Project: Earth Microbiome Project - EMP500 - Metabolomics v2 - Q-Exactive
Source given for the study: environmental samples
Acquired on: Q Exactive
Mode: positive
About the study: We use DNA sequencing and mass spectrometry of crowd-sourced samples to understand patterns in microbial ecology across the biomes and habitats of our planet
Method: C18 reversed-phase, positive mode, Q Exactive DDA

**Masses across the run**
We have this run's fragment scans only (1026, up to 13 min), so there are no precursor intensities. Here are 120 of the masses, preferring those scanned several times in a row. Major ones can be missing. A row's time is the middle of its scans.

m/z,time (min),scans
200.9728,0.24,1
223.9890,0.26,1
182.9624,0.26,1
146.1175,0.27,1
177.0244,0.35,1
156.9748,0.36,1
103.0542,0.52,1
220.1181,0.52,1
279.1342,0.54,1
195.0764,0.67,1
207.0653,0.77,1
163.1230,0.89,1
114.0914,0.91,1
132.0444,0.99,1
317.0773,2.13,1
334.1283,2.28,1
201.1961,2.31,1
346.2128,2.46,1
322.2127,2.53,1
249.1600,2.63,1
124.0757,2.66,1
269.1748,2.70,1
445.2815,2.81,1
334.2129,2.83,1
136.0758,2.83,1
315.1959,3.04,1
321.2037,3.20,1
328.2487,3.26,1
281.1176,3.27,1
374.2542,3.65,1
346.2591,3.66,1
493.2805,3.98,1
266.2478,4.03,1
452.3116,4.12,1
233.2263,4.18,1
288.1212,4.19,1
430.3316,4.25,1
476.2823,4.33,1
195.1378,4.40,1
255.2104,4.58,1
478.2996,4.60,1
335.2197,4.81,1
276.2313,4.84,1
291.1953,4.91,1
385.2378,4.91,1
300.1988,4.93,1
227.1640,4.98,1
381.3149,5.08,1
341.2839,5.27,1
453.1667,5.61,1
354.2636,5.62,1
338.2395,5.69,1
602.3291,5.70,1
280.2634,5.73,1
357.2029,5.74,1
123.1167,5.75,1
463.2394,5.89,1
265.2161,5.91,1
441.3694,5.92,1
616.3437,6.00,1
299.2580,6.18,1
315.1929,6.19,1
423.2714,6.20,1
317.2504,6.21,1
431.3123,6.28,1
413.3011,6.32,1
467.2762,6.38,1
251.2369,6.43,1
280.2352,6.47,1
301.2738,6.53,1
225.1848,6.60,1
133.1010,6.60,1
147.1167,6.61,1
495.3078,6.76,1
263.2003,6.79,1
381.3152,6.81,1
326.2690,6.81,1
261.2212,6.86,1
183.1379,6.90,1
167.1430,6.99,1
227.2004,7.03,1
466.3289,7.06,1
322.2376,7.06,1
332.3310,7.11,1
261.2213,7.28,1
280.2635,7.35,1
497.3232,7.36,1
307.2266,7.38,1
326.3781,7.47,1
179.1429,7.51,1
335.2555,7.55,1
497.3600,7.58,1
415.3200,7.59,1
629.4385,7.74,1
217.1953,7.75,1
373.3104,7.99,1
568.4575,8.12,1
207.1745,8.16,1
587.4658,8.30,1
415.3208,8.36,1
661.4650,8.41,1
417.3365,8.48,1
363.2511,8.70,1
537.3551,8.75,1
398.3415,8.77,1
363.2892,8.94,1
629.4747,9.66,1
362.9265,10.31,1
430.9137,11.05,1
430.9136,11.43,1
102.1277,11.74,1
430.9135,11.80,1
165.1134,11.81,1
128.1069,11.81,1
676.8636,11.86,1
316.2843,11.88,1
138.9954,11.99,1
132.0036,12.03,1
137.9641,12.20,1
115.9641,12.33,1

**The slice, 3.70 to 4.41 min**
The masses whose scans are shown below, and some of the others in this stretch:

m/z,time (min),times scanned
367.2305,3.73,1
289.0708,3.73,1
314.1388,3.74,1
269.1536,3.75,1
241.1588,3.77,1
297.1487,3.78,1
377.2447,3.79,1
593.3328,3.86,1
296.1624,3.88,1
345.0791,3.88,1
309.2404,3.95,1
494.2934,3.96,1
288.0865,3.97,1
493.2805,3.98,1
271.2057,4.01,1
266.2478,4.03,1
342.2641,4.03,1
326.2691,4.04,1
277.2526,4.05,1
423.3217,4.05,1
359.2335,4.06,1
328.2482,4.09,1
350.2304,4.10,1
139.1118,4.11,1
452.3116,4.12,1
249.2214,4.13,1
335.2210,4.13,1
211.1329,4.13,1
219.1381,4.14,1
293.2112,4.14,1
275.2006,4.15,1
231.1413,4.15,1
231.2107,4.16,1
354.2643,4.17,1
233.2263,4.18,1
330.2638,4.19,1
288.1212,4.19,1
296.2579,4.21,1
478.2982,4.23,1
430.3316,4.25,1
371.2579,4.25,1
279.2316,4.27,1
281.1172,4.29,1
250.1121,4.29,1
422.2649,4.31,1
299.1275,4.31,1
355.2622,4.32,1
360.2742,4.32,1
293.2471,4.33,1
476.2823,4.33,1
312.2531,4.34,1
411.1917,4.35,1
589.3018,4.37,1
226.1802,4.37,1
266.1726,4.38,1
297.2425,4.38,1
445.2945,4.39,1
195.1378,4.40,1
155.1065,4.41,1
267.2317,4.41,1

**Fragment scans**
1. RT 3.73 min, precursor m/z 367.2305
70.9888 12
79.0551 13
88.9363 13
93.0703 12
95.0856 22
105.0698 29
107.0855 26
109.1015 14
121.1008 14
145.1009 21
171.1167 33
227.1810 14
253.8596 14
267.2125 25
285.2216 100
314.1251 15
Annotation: By mass alone: 145.1009 C11H13+, 109.1015 C8H13+, 107.0855 C8H11+, 105.0698 C8H9+, 95.0856 C7H11+, 93.0703 C7H9+. Candidate ion formulas, none certain: C21H35O3S+, score 0.12.

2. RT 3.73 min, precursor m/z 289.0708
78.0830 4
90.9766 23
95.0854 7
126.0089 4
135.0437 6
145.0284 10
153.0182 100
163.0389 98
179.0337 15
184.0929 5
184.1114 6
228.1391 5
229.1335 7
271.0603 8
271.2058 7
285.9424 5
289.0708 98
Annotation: C15H12O6, [M+H]+: Eriodictyol or an isomer (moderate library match). O=C1CC(c2ccc(O)c(O)c2)Oc2cc(O)cc(O)c21 Alternative with the same formula: O=C1c2cc(O)cc(O)c2OCC1c1ccc(O)c(O)c1. Belongs to Flavonoids.
Peak formulas, by exact mass: 289.0708: C15H13O6+ (precursor); 271.0603: C15H11O5+; 179.0337: C9H7O4+; 163.0389: C9H7O3+; 153.0182: C7H5O4+; 145.0284: C9H5O2+; 135.0437: C8H7O2+

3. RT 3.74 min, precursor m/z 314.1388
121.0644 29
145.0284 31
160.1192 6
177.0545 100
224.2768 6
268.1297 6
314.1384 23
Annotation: Composition C18H20NO4+; not identified further.
Peak formulas, by exact mass: 314.1384: C18H20NO4+ (precursor); 177.0545: C10H9O3+; 145.0284: C9H5O2+; 121.0644: C8H9O+

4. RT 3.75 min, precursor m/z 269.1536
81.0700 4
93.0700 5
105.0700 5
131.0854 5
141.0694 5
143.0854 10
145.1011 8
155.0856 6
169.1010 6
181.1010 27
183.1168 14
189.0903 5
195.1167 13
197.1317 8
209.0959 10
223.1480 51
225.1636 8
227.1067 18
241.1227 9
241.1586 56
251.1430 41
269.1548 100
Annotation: Composition C18H21O2+; not identified further.
Peak formulas, by exact mass: 269.1548: C18H21O2+ (precursor); 251.1430: C18H19O+; 241.1586: C17H21O+; 241.1227: C16H17O2+; 227.1067: C15H15O2+; 225.1636: C17H21+; 223.1480: C17H19+; 209.0959: C15H13O+; 197.1317: C15H17+; 195.1167: C15H15+; 189.0903: C12H13O2+; 183.1168: C14H15+; 181.1010: C14H13+; 169.1010: C13H13+; 155.0856: C12H11+; 145.1011: C11H13+; 143.0854: C11H11+; 141.0694: C11H9+; 131.0854: C10H11+; 105.0700: C8H9+; 93.0700: C7H9+; 81.0700: C6H9+

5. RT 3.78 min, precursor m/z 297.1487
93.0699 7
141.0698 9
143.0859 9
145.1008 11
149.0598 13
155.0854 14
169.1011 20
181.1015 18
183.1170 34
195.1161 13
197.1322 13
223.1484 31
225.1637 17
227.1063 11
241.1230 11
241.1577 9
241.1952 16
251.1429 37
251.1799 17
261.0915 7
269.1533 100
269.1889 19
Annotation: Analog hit: 11-Methyl-6-methylidene-16-oxo-15-oxapentacyclo[9.3.2.15,8.01,10.02,8]heptadecane-9-carboxylic acid | C=C1CC23CC1CCC2C12CCCC(C)(C(=O)O1)C2C3C(=O)O | [M+H-H2O]+ | delta -2.0157 | -H2. That gives C19H21O3+. Treat the relationship as a lead only.
Peak formulas, by exact mass: 269.1533: C18H21O2+; 251.1429: C18H19O+; 241.1577: C17H21O+; 241.1230: C16H17O2+; 227.1063: C15H15O2+; 225.1637: C17H21+; 223.1484: C17H19+; 197.1322: C15H17+; 195.1161: C15H15+; 183.1170: C14H15+; 181.1015: C14H13+; 169.1011: C13H13+; 155.0854: C12H11+; 145.1008: C11H13+; 143.0859: C11H11+; 141.0698: C11H9+; 93.0699: C7H9+

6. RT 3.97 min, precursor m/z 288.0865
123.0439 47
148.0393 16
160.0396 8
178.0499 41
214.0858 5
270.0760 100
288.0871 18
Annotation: C15H14NO5+; most likely C15H13NO5 as [M+H]+. No structure assigned.
Peak formulas, by exact mass: 288.0871: C15H14NO5+ (precursor); 270.0760: C15H12NO4+; 214.0858: C13H12NO2+; 178.0499: C9H8NO3+; 160.0396: C9H6NO2+; 148.0393: C8H6NO2+; 123.0439: C7H7O2+

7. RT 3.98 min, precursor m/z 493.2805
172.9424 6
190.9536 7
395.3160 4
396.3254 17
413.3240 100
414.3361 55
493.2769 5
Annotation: Best ion formula, uncertain: C27H42NO5S+. The selected precursor is its M+1 isotope peak.

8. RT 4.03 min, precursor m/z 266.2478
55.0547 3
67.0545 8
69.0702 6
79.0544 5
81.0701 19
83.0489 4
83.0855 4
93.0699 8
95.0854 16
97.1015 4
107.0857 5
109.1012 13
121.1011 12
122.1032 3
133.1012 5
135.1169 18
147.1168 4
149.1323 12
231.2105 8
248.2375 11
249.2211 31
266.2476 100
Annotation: Composition C17H32NO+; not identified further.
Peak formulas, by exact mass: 266.2476: C17H32NO+ (precursor); 249.2211: C17H29O+; 248.2375: C17H30N+; 231.2105: C17H27+; 149.1323: C11H17+; 135.1169: C10H15+; 133.1012: C10H13+; 109.1012: C8H13+; 107.0857: C8H11+; 97.1015: C7H13+; 95.0854: C7H11+; 93.0699: C7H9+; 83.0855: C6H11+; 83.0489: C5H7O+; 81.0701: C6H9+; 79.0544: C6H7+; 69.0702: C5H9+; 67.0545: C5H7+; 55.0547: C4H7+

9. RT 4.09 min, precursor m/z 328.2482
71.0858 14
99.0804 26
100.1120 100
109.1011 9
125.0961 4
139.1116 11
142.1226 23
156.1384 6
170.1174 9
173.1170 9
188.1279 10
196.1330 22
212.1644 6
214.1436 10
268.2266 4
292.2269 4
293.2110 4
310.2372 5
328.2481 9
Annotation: Composition C18H34NO4+; not identified further.
Peak formulas, by exact mass: 328.2481: C18H34NO4+ (precursor); 310.2372: C18H32NO3+; 293.2110: C18H29O3+; 292.2269: C18H30NO2+; 268.2266: C16H30NO2+; 214.1436: C11H20NO3+; 212.1644: C12H22NO2+; 196.1330: C11H18NO2+; 188.1279: C9H18NO3+; 173.1170: C9H17O3+; 170.1174: C9H16NO2+; 156.1384: C9H18NO+; 142.1226: C8H16NO+; 139.1116: C9H15O+; 125.0961: C8H13O+; 109.1011: C8H13+; 100.1120: C6H14N+; 99.0804: C6H11O+; 71.0858: C5H11+

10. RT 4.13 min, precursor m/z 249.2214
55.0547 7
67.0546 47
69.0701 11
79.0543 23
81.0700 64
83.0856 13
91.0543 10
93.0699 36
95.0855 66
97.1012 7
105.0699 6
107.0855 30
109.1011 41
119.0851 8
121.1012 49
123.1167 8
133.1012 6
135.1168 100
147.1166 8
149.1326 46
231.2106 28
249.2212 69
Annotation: Composition C17H29O+; not identified further.
Peak formulas, by exact mass: 249.2212: C17H29O+ (precursor); 231.2106: C17H27+; 149.1326: C11H17+; 147.1166: C11H15+; 135.1168: C10H15+; 133.1012: C10H13+; 123.1167: C9H15+; 119.0851: C9H11+; 109.1011: C8H13+; 107.0855: C8H11+; 105.0699: C8H9+; 97.1012: C7H13+; 95.0855: C7H11+; 93.0699: C7H9+; 91.0543: C7H7+; 83.0856: C6H11+; 81.0700: C6H9+; 79.0543: C6H7+; 69.0701: C5H9+; 67.0546: C5H7+; 55.0547: C4H7+

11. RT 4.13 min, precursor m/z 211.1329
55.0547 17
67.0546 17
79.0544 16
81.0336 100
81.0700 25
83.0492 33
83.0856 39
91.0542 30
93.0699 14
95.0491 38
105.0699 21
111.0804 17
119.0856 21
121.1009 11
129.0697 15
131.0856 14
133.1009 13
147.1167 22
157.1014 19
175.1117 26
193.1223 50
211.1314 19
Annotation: Composition C12H19O3+; not identified further.
Peak formulas, by exact mass: 211.1314: C12H19O3+ (precursor); 193.1223: C12H17O2+; 175.1117: C12H15O+; 157.1014: C12H13+; 147.1167: C11H15+; 133.1009: C10H13+; 131.0856: C10H11+; 129.0697: C10H9+; 119.0856: C9H11+; 111.0804: C7H11O+; 105.0699: C8H9+; 95.0491: C6H7O+; 93.0699: C7H9+; 91.0542: C7H7+; 83.0856: C6H11+; 83.0492: C5H7O+; 81.0700: C6H9+; 81.0336: C5H5O+; 79.0544: C6H7+; 67.0546: C5H7+; 55.0547: C4H7+
Ranked candidates for C12H18O3 [M+H]+: 2-furan-octanoic acid, O=C(O)CCCCCCCc1ccco1: 0.35; something else: 0.65

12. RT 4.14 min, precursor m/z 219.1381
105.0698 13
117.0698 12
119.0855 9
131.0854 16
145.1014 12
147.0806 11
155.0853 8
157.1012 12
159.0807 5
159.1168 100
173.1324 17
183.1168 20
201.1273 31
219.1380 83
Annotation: Composition C14H19O2+; not identified further.
Peak formulas, by exact mass: 219.1380: C14H19O2+ (precursor); 201.1273: C14H17O+; 183.1168: C14H15+; 173.1324: C13H17+; 159.1168: C12H15+; 159.0807: C11H11O+; 157.1012: C12H13+; 155.0853: C12H11+; 147.0806: C10H11O+; 145.1014: C11H13+; 131.0854: C10H11+; 119.0855: C9H11+; 117.0698: C9H9+; 105.0698: C8H9+

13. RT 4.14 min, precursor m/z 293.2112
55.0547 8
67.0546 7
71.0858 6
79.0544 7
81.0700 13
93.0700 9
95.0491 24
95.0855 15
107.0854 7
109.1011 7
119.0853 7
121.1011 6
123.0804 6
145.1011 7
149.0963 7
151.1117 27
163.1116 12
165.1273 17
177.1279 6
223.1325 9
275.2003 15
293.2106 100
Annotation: Composition C18H29O3+; not identified further.
Peak formulas, by exact mass: 293.2106: C18H29O3+ (precursor); 275.2003: C18H27O2+; 223.1325: C13H19O3+; 177.1279: C12H17O+; 165.1273: C11H17O+; 163.1116: C11H15O+; 151.1117: C10H15O+; 149.0963: C10H13O+; 145.1011: C11H13+; 123.0804: C8H11O+; 119.0853: C9H11+; 109.1011: C8H13+; 107.0854: C8H11+; 95.0855: C7H11+; 95.0491: C6H7O+; 93.0700: C7H9+; 81.0700: C6H9+; 79.0544: C6H7+; 71.0858: C5H11+; 67.0546: C5H7+; 55.0547: C4H7+

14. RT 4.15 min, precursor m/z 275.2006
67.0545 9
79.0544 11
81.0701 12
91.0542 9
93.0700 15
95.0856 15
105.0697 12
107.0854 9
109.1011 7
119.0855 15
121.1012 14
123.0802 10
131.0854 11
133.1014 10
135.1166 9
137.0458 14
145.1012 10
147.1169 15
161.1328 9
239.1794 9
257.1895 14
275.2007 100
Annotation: Composition C18H27O2+; not identified further. Class: Fatty Acyls.
Peak formulas, by exact mass: 275.2007: C18H27O2+ (precursor); 257.1895: C18H25O+; 239.1794: C18H23+; 161.1328: C12H17+; 147.1169: C11H15+; 145.1012: C11H13+; 135.1166: C10H15+; 133.1014: C10H13+; 131.0854: C10H11+; 123.0802: C8H11O+; 119.0855: C9H11+; 109.1011: C8H13+; 107.0854: C8H11+; 105.0697: C8H9+; 95.0856: C7H11+; 93.0700: C7H9+; 91.0542: C7H7+; 81.0701: C6H9+; 79.0544: C6H7+; 67.0545: C5H7+

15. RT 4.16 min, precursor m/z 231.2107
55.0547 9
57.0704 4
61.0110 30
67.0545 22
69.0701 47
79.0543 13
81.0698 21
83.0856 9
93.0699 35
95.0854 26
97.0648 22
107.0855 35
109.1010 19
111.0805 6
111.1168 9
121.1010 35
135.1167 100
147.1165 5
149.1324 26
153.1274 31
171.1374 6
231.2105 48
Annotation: Composition C17H27+; not identified further.
Peak formulas, by exact mass: 231.2105: C17H27+ (precursor); 149.1324: C11H17+; 147.1165: C11H15+; 135.1167: C10H15+; 111.1168: C8H15+; 109.1010: C8H13+; 107.0855: C8H11+; 95.0854: C7H11+; 93.0699: C7H9+; 83.0856: C6H11+; 81.0698: C6H9+; 79.0543: C6H7+; 69.0701: C5H9+; 67.0545: C5H7+; 57.0704: C4H9+; 55.0547: C4H7+

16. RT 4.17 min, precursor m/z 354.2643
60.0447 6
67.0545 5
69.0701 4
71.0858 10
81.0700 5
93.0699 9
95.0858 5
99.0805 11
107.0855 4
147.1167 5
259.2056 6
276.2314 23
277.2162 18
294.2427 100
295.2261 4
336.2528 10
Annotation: Composition C20H36NO4+; not identified further.
Peak formulas, by exact mass: 336.2528: C20H34NO3+; 295.2261: C18H31O3+; 294.2427: C18H32NO2+; 277.2162: C18H29O2+; 276.2314: C18H30NO+; 259.2056: C18H27O+; 147.1167: C11H15+; 107.0855: C8H11+; 99.0805: C6H11O+; 95.0858: C7H11+; 93.0699: C7H9+; 81.0700: C6H9+; 71.0858: C5H11+; 69.0701: C5H9+; 67.0545: C5H7+; 60.0447: C2H6NO+

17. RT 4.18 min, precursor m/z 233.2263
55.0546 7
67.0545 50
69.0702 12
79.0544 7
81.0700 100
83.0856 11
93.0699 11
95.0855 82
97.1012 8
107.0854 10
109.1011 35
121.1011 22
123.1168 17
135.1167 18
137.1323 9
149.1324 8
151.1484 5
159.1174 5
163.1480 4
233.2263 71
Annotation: Composition C17H29+; not identified further.
Peak formulas, by exact mass: 233.2263: C17H29+ (precursor); 163.1480: C12H19+; 151.1484: C11H19+; 149.1324: C11H17+; 137.1323: C10H17+; 135.1167: C10H15+; 123.1168: C9H15+; 109.1011: C8H13+; 107.0854: C8H11+; 97.1012: C7H13+; 95.0855: C7H11+; 93.0699: C7H9+; 83.0856: C6H11+; 81.0700: C6H9+; 79.0544: C6H7+; 69.0702: C5H9+; 67.0545: C5H7+; 55.0546: C4H7+

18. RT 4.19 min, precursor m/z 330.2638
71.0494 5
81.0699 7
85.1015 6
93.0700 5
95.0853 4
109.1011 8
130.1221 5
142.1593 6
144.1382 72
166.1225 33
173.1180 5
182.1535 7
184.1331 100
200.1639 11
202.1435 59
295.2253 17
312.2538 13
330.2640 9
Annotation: Composition C18H36NO4+; not identified further.
Peak formulas, by exact mass: 330.2640: C18H36NO4+ (precursor); 312.2538: C18H34NO3+; 202.1435: C10H20NO3+; 200.1639: C11H22NO2+; 184.1331: C10H18NO2+; 182.1535: C11H20NO+; 173.1180: C9H17O3+; 166.1225: C10H16NO+; 144.1382: C8H18NO+; 142.1593: C9H20N+; 130.1221: C7H16NO+; 109.1011: C8H13+; 95.0853: C7H11+; 93.0700: C7H9+; 85.1015: C6H13+; 81.0699: C6H9+; 71.0494: C4H7O+

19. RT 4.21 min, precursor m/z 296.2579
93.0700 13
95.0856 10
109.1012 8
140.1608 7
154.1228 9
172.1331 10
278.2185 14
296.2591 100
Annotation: Composition C18H34NO2+; not identified further.
Peak formulas, by exact mass: 296.2591: C18H34NO2+ (precursor); 172.1331: C9H18NO2+; 154.1228: C9H16NO+; 109.1012: C8H13+; 95.0856: C7H11+; 93.0700: C7H9+

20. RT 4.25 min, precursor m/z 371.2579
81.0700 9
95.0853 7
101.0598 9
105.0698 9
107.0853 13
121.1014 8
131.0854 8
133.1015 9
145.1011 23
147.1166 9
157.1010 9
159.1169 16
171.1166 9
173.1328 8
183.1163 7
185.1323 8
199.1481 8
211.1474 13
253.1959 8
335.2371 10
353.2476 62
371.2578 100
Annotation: Composition C24H35O3+; not identified further. Class: Steroids and steroid derivatives.
Peak formulas, by exact mass: 371.2578: C24H35O3+ (precursor); 353.2476: C24H33O2+; 335.2371: C24H31O+; 253.1959: C19H25+; 211.1474: C16H19+; 199.1481: C15H19+; 185.1323: C14H17+; 183.1163: C14H15+; 173.1328: C13H17+; 171.1166: C13H15+; 159.1169: C12H15+; 157.1010: C12H13+; 147.1166: C11H15+; 145.1011: C11H13+; 133.1015: C10H13+; 131.0854: C10H11+; 107.0853: C8H11+; 105.0698: C8H9+; 101.0598: C5H9O2+; 95.0853: C7H11+; 81.0700: C6H9+

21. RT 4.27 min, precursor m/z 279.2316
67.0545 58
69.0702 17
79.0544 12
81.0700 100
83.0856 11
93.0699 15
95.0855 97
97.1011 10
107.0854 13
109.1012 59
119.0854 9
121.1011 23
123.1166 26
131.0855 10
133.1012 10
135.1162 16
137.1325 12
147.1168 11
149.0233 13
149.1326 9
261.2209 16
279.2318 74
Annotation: Composition C18H31O2+; not identified further. Class: Fatty Acyls.
Peak formulas, by exact mass: 279.2318: C18H31O2+ (precursor); 261.2209: C18H29O+; 149.1326: C11H17+; 147.1168: C11H15+; 137.1325: C10H17+; 135.1162: C10H15+; 133.1012: C10H13+; 131.0855: C10H11+; 123.1166: C9H15+; 119.0854: C9H11+; 109.1012: C8H13+; 107.0854: C8H11+; 97.1011: C7H13+; 95.0855: C7H11+; 93.0699: C7H9+; 83.0856: C6H11+; 81.0700: C6H9+; 79.0544: C6H7+; 69.0702: C5H9+; 67.0545: C5H7+

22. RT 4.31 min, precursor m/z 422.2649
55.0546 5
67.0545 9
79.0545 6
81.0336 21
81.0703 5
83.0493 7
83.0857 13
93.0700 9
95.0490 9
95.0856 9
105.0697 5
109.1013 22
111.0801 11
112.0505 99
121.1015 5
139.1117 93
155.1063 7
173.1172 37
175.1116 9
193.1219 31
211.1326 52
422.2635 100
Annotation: Candidate ion formulas, none certain: C22H36N3O5+, score 0.76. The first would be C22H35N3O5 as [M+H]+. Assuming C22H36N3O5+: peaks explained: 211.1326 C12H19O3+, 193.1219 C12H17O2+, 175.1116 C12H15O+, 173.1172 C9H17O3+, 155.1063 C9H15O2+, 139.1117 C9H15O+, 112.0505 C4H6N3O+, 111.0801 C7H11O+, 109.1013 C8H13+, 105.0697 C8H9+, 95.0856 C7H11+, 95.0490 C6H7O+, 93.0700 C7H9+, 83.0857 C6H11+, 83.0493 C5H7O+, 81.0703 C6H9+, 81.0336 C5H5O+, 79.0545 C6H7+, 67.0545 C5H7+, 55.0546 C4H7+.

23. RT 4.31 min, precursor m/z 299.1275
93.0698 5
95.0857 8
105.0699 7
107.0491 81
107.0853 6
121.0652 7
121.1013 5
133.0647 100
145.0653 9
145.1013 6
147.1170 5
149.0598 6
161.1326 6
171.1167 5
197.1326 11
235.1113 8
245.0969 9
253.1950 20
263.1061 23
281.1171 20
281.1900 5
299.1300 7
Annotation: Formula C18H18O4, ion [M+H]+. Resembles Enterolactone (O=C1OCC(Cc2cccc(O)c2)C1Cc1cccc(O)c1) but not peak for peak; possibly an isomer.
Peak formulas, by exact mass: 299.1300: C18H19O4+ (precursor); 281.1171: C18H17O3+; 263.1061: C18H15O2+; 245.0969: C18H13O+; 235.1113: C17H15O+; 149.0598: C9H9O2+; 145.0653: C10H9O+; 133.0647: C9H9O+; 121.0652: C8H9O+; 107.0491: C7H7O+; 105.0699: C8H9+

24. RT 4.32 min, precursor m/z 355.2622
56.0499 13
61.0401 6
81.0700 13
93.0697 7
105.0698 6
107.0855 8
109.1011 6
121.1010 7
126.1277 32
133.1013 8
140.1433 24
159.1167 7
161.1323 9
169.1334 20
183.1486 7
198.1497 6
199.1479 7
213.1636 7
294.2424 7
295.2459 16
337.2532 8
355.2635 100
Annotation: Best ion formula, uncertain: C24H35O2+.
Peak formulas, by exact mass: 355.2635: C24H35O2+ (precursor); 337.2532: C24H33O+; 213.1636: C16H21+; 199.1479: C15H19+; 161.1323: C12H17+; 159.1167: C12H15+; 133.1013: C10H13+; 109.1011: C8H13+; 107.0855: C8H11+; 105.0698: C8H9+; 93.0697: C7H9+; 81.0700: C6H9+
Ranked candidates for C24H38O4 [M+H-2H2O]+: 7alpha-hydroxy-3-oxo-5beta-cholan-24-oate, CC(CCC(=O)O)C1CCC2C3C(O)CC4CC(=O)CCC4(C)C3CCC12C: 0.06; CC(CCC(=O)O)C1CCC2C3CC(=O)C4CC(O)CCC4(C)C3CCC12C: 0.05; Apocholic acid, CC(CCC(=O)O)C1CCC2=C3CCC4CC(O)CCC4(C)C3CC(O)C21C: 0.04; something else: 0.85

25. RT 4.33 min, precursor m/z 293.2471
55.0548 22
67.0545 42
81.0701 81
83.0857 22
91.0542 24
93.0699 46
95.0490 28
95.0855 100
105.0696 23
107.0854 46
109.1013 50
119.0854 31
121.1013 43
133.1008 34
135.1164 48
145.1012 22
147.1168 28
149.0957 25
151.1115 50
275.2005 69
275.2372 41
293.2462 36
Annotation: Tentatively the lipid FA 18:3 methyl ester (C19H32O2, [M+H]+).
Peak formulas, by exact mass: 293.2462: C19H33O2+ (precursor); 275.2372: C19H31O+; 151.1115: C10H15O+; 149.0957: C10H13O+; 147.1168: C11H15+; 145.1012: C11H13+; 135.1164: C10H15+; 133.1008: C10H13+; 119.0854: C9H11+; 109.1013: C8H13+; 107.0854: C8H11+; 105.0696: C8H9+; 95.0855: C7H11+; 95.0490: C6H7O+; 93.0699: C7H9+; 91.0542: C7H7+; 83.0857: C6H11+; 81.0701: C6H9+; 67.0545: C5H7+; 55.0548: C4H7+

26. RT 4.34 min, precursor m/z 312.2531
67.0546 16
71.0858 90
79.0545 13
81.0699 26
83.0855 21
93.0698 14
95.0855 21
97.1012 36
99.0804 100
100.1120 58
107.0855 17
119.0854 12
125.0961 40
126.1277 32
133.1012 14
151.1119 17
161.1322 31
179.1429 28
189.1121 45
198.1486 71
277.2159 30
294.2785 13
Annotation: Composition C18H34NO3+; not identified further.
Peak formulas, by exact mass: 277.2159: C18H29O2+; 198.1486: C11H20NO2+; 179.1429: C12H19O+; 161.1322: C12H17+; 151.1119: C10H15O+; 133.1012: C10H13+; 125.0961: C8H13O+; 119.0854: C9H11+; 107.0855: C8H11+; 99.0804: C6H11O+; 97.1012: C7H13+; 95.0855: C7H11+; 93.0698: C7H9+; 83.0855: C6H11+; 81.0699: C6H9+; 79.0545: C6H7+; 71.0858: C5H11+; 67.0546: C5H7+

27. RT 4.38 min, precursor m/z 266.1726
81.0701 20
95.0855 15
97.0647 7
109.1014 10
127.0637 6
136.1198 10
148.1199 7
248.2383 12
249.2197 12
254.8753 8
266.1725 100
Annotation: Best ion formula, uncertain: C13H25NNaO3+. This ion alone may not settle the call.
Peak formulas, by exact mass: 266.1725: C13H25NNaO3+ (precursor); 109.1014: C8H13+; 97.0647: C6H9O+; 95.0855: C7H11+; 81.0701: C6H9+

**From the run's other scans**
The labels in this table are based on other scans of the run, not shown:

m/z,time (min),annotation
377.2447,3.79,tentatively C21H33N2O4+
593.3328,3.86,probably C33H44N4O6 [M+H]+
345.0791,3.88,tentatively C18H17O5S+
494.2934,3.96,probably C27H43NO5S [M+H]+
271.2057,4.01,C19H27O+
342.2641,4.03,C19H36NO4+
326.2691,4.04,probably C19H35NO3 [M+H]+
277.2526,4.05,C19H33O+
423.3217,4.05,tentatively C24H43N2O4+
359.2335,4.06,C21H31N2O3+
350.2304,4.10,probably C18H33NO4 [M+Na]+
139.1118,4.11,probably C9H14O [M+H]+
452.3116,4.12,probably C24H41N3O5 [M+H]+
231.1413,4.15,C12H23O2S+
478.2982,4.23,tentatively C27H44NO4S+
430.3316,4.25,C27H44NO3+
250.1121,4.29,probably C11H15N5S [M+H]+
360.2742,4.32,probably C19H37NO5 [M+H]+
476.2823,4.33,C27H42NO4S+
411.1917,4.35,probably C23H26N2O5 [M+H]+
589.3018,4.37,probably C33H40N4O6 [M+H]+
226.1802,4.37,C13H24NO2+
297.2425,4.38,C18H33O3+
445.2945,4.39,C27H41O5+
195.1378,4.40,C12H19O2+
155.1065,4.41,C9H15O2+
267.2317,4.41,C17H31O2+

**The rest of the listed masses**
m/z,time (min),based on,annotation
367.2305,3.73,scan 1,no label
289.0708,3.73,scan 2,"tentatively Eriodictyol or an isomer, C15H12O6 [M+H]+"
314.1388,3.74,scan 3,C18H20NO4+
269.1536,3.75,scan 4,C18H21O2+
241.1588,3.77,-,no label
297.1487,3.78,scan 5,C19H21O3+
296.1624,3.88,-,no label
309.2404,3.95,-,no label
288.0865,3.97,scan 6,probably C15H13NO5 [M+H]+
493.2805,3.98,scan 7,perhaps an isotope peak of C27H42NO5S+
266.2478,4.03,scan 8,C17H32NO+
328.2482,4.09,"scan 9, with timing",probably [M+H]+ of the molecule that gives 350.2304 (C18H33NO4)
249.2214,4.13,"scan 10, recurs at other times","C17H29O+ (perhaps background, or a peak's tail)"
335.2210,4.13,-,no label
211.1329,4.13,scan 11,C12H19O3+
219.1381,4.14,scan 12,C14H19O2+
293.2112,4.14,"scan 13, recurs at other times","C18H29O3+ (perhaps background, or a peak's tail)"
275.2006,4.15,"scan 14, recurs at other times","C18H27O2+ (perhaps background, or a peak's tail)"
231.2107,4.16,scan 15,C17H27+
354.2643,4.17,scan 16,C20H36NO4+
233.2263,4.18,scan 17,C17H29+
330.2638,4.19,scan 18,C18H36NO4+
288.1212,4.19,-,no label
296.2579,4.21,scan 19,C18H34NO2+
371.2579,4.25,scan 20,C24H35O3+
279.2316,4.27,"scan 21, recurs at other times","C18H31O2+ (perhaps background, or a peak's tail)"
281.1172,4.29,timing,probably [M+H-H2O]+ of the molecule that gives 299.1275 (tentatively Enterolactone or an isomer)
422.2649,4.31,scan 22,no label
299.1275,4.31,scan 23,"tentatively Enterolactone or an isomer, C18H18O4 [M+H]+"
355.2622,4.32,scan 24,tentatively C24H35O2+
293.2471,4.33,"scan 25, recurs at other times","tentatively FA 18:3 methyl ester, C19H32O2 [M+H]+ (perhaps background, or a peak's tail)"
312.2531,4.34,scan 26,C18H34NO3+
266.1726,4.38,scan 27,tentatively C13H25NNaO3+

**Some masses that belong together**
- At 4.10 min, 2 masses probably come from one molecule, C18H33NO4: 350.2304 [M+Na]+ and 328.2482 [M+H]+.
- At 4.31 min, 2 masses probably come from one molecule, tentatively Enterolactone or an isomer (C18H18O4): 299.1275 [M+H]+ and 281.1172 [M+H-H2O]+.